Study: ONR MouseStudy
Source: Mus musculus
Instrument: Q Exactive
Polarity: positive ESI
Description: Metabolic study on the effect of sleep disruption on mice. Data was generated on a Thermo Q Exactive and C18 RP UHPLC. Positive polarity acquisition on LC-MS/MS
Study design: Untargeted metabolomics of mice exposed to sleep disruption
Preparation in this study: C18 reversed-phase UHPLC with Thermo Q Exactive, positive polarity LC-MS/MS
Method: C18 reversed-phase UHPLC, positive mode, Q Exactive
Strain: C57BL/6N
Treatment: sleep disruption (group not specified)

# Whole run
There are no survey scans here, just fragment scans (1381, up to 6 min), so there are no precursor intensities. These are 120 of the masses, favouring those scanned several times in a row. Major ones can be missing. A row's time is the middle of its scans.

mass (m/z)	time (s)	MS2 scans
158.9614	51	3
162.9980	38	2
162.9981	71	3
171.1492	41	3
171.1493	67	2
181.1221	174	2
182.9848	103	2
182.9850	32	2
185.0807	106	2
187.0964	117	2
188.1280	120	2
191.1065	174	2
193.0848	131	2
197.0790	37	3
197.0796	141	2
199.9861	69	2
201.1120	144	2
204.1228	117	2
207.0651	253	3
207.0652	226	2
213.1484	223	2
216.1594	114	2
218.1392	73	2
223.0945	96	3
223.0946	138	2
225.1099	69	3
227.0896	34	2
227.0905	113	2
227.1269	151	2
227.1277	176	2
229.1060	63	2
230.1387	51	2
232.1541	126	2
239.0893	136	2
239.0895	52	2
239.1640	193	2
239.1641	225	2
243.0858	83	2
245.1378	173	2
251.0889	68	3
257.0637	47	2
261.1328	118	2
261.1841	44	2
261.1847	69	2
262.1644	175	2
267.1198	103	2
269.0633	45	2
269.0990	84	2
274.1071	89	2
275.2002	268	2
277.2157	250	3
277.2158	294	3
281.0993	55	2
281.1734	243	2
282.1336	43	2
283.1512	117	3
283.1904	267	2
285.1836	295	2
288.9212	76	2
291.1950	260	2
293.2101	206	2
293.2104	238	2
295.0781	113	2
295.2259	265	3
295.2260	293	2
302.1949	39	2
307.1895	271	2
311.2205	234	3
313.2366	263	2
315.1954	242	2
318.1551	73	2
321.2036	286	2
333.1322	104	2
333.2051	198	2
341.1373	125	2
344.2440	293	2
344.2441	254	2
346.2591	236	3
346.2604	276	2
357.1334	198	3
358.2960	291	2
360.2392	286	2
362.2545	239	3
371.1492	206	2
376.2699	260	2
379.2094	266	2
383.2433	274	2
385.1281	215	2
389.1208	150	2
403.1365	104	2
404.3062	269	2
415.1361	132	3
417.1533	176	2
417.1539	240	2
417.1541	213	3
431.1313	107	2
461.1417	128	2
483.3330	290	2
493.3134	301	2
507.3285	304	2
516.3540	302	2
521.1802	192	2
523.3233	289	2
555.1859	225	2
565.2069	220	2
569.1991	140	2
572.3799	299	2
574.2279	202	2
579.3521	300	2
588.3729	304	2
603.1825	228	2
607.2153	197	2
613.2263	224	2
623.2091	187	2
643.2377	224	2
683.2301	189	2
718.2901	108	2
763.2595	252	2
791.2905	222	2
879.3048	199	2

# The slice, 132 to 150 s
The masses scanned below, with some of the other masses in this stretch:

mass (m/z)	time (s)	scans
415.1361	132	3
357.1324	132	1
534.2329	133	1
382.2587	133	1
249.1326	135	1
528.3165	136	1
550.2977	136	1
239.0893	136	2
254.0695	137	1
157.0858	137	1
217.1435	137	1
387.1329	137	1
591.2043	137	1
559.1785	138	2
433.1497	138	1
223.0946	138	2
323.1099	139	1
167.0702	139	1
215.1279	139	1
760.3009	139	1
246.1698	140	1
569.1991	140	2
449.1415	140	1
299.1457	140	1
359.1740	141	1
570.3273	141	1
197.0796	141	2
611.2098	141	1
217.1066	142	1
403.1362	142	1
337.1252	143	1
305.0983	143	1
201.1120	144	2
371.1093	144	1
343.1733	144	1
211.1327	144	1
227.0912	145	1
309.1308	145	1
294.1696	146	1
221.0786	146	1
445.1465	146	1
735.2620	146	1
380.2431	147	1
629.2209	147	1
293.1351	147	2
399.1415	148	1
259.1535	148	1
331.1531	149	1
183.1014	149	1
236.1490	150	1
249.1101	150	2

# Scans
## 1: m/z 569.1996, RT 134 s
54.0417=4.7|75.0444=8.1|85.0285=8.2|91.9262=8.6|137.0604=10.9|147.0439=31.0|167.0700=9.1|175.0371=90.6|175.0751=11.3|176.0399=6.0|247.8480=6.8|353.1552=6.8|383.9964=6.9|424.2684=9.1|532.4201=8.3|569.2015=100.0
C28H34NaO11+; most likely C28H34O11 as [M+Na]+. No structure assigned. This scan alone may not settle the call. Estimated probability 0.71.

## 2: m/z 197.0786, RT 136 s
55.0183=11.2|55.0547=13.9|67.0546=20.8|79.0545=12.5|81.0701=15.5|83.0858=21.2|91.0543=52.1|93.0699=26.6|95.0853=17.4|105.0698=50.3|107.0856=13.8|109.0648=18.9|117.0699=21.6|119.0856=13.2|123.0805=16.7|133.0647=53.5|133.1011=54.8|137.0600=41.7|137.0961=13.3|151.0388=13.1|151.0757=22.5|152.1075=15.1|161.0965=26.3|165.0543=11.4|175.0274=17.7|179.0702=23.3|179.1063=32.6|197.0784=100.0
Tentative composition C8H14NaO4+. The call may need more than this one scan. Estimated probability 0.73.

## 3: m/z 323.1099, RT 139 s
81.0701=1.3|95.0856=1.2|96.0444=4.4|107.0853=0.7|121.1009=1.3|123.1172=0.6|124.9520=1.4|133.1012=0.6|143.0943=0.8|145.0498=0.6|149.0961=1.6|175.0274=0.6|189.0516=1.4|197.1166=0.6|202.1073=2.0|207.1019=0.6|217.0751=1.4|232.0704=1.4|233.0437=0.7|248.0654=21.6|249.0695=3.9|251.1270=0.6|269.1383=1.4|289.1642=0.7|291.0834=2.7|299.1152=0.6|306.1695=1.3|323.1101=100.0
Mass differences fit CH4O to 291.0834. Fragment formulas: 291.0834 C13H16NaO6+, 189.0516 C9H10NaO3+, 149.0961 C10H13O+, 81.0701 C6H9+. Tentative composition C14H20NaO7+. Estimated probability 0.83.

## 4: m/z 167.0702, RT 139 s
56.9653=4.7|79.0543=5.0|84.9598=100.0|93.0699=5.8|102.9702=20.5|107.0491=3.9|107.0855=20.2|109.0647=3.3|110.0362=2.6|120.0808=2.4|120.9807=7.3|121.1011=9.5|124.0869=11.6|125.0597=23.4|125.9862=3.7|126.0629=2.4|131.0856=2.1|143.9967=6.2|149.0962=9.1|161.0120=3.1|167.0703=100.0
Mass differences fit C2H2O to 125.0597. Assigned ions: 125.0597 C7H9O2+, 93.0699 C7H9+, 79.0543 C6H7+. C9H11O3+; most likely C9H10O3 as [M+H]+. No structure assigned.

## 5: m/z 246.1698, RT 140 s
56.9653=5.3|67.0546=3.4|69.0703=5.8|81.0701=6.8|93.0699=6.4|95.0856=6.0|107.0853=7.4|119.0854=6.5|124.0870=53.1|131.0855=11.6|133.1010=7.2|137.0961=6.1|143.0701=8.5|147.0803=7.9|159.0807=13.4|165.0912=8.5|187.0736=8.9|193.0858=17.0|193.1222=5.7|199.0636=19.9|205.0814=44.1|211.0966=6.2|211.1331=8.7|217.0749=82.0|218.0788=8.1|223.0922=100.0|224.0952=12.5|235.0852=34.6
Fragment formulas: 211.1331 C12H19O3+, 131.0855 C10H11+. Tentative composition C12H24NO4+. Some main peaks are unassigned, so the spectrum may be mixed.

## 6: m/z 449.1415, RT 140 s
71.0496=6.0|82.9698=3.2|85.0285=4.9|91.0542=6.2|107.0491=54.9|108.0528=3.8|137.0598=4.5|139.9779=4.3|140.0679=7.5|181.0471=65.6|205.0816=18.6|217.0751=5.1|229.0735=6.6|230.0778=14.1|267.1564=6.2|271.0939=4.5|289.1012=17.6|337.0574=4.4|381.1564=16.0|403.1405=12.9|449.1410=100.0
Tentative composition C22H25O10+. This scan alone may not settle the call.

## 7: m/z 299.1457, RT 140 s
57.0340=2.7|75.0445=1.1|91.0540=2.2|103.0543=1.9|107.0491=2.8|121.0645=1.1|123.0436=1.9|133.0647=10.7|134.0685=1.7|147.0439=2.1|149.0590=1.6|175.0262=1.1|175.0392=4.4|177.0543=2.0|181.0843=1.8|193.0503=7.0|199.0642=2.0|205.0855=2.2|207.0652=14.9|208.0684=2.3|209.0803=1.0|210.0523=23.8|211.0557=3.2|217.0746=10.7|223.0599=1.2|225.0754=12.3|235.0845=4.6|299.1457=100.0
Low-mass fragments fit 103.0543 C8H7+, 91.0540 C7H7+, 57.0340 C3H5O+.

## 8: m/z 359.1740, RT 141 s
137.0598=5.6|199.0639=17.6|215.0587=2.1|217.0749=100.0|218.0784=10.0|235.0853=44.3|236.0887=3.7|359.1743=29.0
Likely metal adduct ion. Estimated probability 0.77.

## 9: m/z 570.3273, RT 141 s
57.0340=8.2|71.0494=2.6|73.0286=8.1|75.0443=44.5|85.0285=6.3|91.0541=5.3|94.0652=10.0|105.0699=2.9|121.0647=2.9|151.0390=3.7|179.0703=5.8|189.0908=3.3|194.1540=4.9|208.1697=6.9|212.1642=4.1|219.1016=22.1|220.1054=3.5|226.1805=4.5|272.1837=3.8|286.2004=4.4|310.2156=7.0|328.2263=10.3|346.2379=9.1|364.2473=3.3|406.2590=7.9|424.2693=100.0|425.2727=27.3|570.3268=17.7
Mass differences fit C6H10O4 to 424.2693. C29H48NO10+; most likely C29H47NO10 as [M+H]+. No structure assigned. Estimated probability 0.88.

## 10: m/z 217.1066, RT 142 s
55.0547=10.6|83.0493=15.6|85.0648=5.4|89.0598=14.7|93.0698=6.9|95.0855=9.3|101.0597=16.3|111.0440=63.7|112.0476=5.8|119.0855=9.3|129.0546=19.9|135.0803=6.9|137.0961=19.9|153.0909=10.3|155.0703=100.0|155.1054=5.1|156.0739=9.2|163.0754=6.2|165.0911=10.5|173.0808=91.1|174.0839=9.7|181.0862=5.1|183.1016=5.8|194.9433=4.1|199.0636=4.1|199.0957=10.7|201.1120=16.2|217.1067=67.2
Mass differences fit H2O to 199.0957, CH2O2 + H2O to 153.0909, C6H10O5 to 55.0547. Fragment formulas: 173.0808 C8H13O4+, 155.0703 C8H11O3+, 111.0440 C6H7O2+. [M+H]+ of C10H16O5; best candidate, uncertain: Lactone G (AA-DEG), O=C1CCCCC(=O)OCCOCCO1. Estimated probability 0.60.
Ranked candidates for C10H16O5 [M+H]+: Lactone G (AA-DEG), O=C1CCCCC(=O)OCCOCCO1: 60% | something else: 40%

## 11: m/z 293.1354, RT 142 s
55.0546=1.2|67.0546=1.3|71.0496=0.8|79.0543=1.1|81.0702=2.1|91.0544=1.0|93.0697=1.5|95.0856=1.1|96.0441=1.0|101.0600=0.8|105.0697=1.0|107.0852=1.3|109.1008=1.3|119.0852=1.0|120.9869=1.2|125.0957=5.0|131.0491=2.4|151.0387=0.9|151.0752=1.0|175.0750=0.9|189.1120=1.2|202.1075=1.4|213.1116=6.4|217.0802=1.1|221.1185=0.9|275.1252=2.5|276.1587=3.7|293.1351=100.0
Mass differences fit H2O to 275.1252. Assigned ions: 275.1252 C14H20NaO4+, 213.1116 C11H17O4+, 131.0491 C9H7O+, 125.0957 C8H13O+, 93.0697 C7H9+, 81.0702 C6H9+. Tentative composition C14H22NaO5+. Estimated probability 0.57.

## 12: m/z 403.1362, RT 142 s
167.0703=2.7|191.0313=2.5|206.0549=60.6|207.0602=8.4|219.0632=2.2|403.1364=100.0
Peaks explained: 191.0313 C8H8NaO4+, 167.0703 C9H11O3+. [M+Na]+ of C19H24O8; best candidate, uncertain: COc1cc(C(O)C(CO)Oc2c(OC)cc(CO)cc2OC)ccc1O. Estimated probability 0.57. Likely class: Dibenzylbutane lignans.
Ranked candidates for C19H24O8 [M+Na]+: COc1cc(C(O)C(CO)Oc2c(OC)cc(CO)cc2OC)ccc1O: 57% | something else: 43%

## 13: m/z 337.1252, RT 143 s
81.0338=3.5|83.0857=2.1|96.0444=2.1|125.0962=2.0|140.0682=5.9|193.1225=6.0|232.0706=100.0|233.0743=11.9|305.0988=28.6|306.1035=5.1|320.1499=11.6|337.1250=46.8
Mass differences fit CH4O to 305.0988. Assigned product ions: 305.0988 C14H18NaO6+, 193.1225 C12H17O2+. Tentative composition C15H22NaO7+. Estimated probability 0.66.
Ranked candidates for C15H22O7 [M+Na]+: COc1cc(C=CCO)cc(OC)c1OC(CO)C(O)CO (in silico): 11% | something else: 89%

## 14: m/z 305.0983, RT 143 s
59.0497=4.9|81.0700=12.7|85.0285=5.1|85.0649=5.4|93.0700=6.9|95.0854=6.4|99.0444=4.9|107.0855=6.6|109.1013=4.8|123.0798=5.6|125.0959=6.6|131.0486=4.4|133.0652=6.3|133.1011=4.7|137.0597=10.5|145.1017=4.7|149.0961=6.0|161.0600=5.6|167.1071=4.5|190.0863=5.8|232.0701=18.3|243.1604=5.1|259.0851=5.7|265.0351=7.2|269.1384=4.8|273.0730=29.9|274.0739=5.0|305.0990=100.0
Mass differences fit CH4O to 273.0730. Fragments: 273.0730 C13H14NaO5+, 137.0597 C8H9O2+, 125.0959 C8H13O+, 107.0855 C8H11+, 93.0700 C7H9+, 81.0700 C6H9+. Tentative composition C14H18NaO6+. Estimated probability 0.54.

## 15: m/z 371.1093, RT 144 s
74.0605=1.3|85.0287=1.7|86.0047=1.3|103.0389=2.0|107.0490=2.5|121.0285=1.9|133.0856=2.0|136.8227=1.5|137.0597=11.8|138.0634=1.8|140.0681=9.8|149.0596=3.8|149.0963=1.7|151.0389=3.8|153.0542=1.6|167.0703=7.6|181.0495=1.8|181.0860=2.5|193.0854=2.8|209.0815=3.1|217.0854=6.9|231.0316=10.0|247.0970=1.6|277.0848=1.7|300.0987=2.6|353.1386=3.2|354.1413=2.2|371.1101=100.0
Assigned product ions: 167.0703 C9H11O3+, 137.0597 C8H9O2+. Tentative composition C18H20NaO7+. Estimated probability 0.58.

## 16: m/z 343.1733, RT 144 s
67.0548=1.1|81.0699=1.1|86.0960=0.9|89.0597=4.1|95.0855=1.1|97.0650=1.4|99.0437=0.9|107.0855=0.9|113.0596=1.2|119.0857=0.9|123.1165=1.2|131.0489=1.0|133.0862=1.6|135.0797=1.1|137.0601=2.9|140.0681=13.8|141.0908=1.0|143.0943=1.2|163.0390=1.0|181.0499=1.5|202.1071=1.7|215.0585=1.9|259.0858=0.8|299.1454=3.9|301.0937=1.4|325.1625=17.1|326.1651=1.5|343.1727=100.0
Mass differences fit H2O to 325.1625. Low-mass fragments fit 123.1165 C9H15+, 95.0855 C7H11+, 89.0597 C4H9O2+, 81.0699 C6H9+, 67.0548 C5H7+. Commonly read as 89.0597 (polyethylene glycol unit), though other structures fit.

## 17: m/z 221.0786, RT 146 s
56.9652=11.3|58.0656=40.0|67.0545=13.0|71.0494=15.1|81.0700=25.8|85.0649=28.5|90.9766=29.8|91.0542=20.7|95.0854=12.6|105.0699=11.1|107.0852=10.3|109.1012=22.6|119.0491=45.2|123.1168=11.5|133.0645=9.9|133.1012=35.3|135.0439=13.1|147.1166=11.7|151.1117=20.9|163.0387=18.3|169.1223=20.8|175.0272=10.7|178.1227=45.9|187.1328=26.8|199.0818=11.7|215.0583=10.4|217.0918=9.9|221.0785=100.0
The ion is C10H14NaO4+. This ion alone may not settle the call.

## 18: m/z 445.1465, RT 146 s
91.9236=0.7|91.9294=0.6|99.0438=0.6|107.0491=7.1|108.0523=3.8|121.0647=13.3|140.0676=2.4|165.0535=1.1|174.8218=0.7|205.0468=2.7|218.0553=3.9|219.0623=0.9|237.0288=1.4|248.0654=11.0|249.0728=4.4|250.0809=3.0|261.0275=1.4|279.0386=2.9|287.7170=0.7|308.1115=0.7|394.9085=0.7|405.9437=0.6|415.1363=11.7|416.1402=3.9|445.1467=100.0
Mass differences fit CH2O to 415.1363. C21H26NaO9+; most likely C21H26O9 as [M+Na]+. No structure assigned. This scan alone may not settle the call. Estimated probability 0.86.
Ranked candidates for C21H26O9 [M+Na]+: COc1cc(C(=O)C(CO)Oc2c(OC)cc(CC(O)CO)cc2OC)ccc1O (in silico): 9% | COc1cc(C(=O)C(CO)Oc2c(OC)cc(C(O)CCO)cc2OC)ccc1O (in silico): 4% | something else: 87%

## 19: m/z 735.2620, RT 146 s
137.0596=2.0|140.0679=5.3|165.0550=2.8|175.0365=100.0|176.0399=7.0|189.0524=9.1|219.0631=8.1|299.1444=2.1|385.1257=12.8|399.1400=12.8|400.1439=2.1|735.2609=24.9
Fragments: 219.0631 C10H12NaO4+, 189.0524 C9H10NaO3+, 175.0365 C8H8NaO3+. Tentative composition C37H44NaO14+. Estimated probability 0.66.
Ranked candidates for C37H44O14 [M+Na]+: COc1cc(C(O)C(CO)Oc2ccc(C(O)C(CO)Oc3ccc(C(O)C(CO)c4ccc(O)c(OC)c4)cc3OC)cc2OC)ccc1O: 13% | something else: 87%

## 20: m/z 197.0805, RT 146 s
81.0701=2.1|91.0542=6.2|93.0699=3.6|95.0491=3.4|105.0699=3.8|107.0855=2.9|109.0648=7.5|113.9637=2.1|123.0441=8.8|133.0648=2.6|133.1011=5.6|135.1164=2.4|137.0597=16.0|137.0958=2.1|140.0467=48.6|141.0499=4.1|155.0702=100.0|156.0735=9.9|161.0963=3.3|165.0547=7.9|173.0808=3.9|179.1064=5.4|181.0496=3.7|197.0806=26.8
Mass differences fit C2H2O to 155.0702, C2H4O2 to 137.0597. Assigned ions: 165.0547 C9H9O3+, 155.0702 C8H11O3+, 137.0597 C8H9O2+, 123.0441 C7H7O2+, 109.0648 C7H9O+, 91.0542 C7H7+. [M+H]+ of C10H12O4; best candidate, uncertain: 3',5'-Dimethoxy-4'-hydroxyacetophenone, COc1cc(C(C)=O)cc(OC)c1O. Estimated probability 0.52. Likely class: Organooxygen compounds.
Ranked candidates for C10H12O4 [M+H]+: 3',5'-Dimethoxy-4'-hydroxyacetophenone, COc1cc(C(C)=O)cc(OC)c1O: 52% | 1-(3-hydroxy-4,5-dimethoxyphenyl)ethanone, COc1cc(C(C)=O)cc(O)c1OC: 3% | something else: 45%

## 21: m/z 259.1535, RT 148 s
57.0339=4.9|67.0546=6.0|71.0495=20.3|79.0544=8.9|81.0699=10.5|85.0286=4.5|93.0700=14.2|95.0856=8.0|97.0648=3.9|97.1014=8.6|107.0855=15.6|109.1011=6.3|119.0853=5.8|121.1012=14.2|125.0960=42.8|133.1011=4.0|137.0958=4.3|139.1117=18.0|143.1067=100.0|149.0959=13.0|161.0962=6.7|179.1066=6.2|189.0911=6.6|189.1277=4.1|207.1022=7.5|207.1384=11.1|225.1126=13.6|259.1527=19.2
Fragments: 143.1067 C8H15O2+, 139.1117 C9H15O+, 125.0960 C8H13O+, 107.0855 C8H11+, 93.0700 C7H9+, 71.0495 C4H7O+. Tentative composition C13H23O5+. Estimated probability 0.76.

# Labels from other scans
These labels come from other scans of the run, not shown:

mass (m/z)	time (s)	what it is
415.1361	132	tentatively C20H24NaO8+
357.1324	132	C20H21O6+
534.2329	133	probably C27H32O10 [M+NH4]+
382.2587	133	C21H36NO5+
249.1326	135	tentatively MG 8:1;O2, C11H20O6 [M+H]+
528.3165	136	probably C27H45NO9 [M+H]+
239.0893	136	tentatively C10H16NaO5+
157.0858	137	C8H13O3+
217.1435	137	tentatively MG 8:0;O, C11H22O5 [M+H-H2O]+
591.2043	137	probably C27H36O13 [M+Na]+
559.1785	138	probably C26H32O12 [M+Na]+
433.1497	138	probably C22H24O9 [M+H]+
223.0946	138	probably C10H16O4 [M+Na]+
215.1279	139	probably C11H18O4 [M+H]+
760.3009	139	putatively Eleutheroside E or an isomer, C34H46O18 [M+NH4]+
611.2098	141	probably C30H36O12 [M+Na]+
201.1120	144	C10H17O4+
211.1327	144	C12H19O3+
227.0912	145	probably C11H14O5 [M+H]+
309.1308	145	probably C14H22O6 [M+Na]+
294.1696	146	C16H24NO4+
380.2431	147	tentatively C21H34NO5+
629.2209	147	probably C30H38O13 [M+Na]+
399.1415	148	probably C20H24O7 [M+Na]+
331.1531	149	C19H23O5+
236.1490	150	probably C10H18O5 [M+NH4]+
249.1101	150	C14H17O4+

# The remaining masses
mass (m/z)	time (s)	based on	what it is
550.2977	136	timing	probably [M+Na]+ of the molecule that gives 528.3165 (C27H45NO9)
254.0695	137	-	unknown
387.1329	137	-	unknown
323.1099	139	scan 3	tentatively C14H20NaO7+
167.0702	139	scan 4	probably C9H10O3 [M+H]+
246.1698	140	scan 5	tentatively C12H24NO4+ (the spectrum may be mixed)
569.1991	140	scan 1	probably C28H34O11 [M+Na]+
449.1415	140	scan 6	tentatively C22H25O10+
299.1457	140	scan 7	unknown
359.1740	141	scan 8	probably a metal adduct ion
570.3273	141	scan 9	probably C29H47NO10 [M+H]+
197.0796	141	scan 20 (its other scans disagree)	tentatively 3',5'-Dimethoxy-4'-hydroxyacetophenone, C10H12O4 [M+H]+
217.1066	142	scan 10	tentatively Lactone G (AA-DEG), C10H16O5 [M+H]+, usually a lab contaminant
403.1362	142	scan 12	tentatively COc1cc(C(O)C(CO)Oc2c(OC)cc(CO)cc2OC)ccc1O, C19H24O8 [M+Na]+
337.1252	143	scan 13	tentatively C15H22NaO7+
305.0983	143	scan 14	tentatively C14H18NaO6+
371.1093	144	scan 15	tentatively C18H20NaO7+
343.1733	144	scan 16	unknown
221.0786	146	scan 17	probably C10H14NaO4+
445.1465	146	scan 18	probably C21H26O9 [M+Na]+
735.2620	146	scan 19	tentatively C37H44NaO14+
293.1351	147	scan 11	tentatively C14H22NaO5+
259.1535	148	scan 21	tentatively C13H23O5+
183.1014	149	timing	probably [M+H-2H2O]+ of the molecule that gives 236.1490 (C10H18O5)

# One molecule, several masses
- At 136 s, 2 masses probably come from one molecule, C27H45NO9: 528.3165 [M+H]+ and 550.2977 [M+Na]+.
- At 150 s, 2 masses probably come from one molecule, C10H18O5: 236.1490 [M+NH4]+ and 183.1014 [M+H-2H2O]+.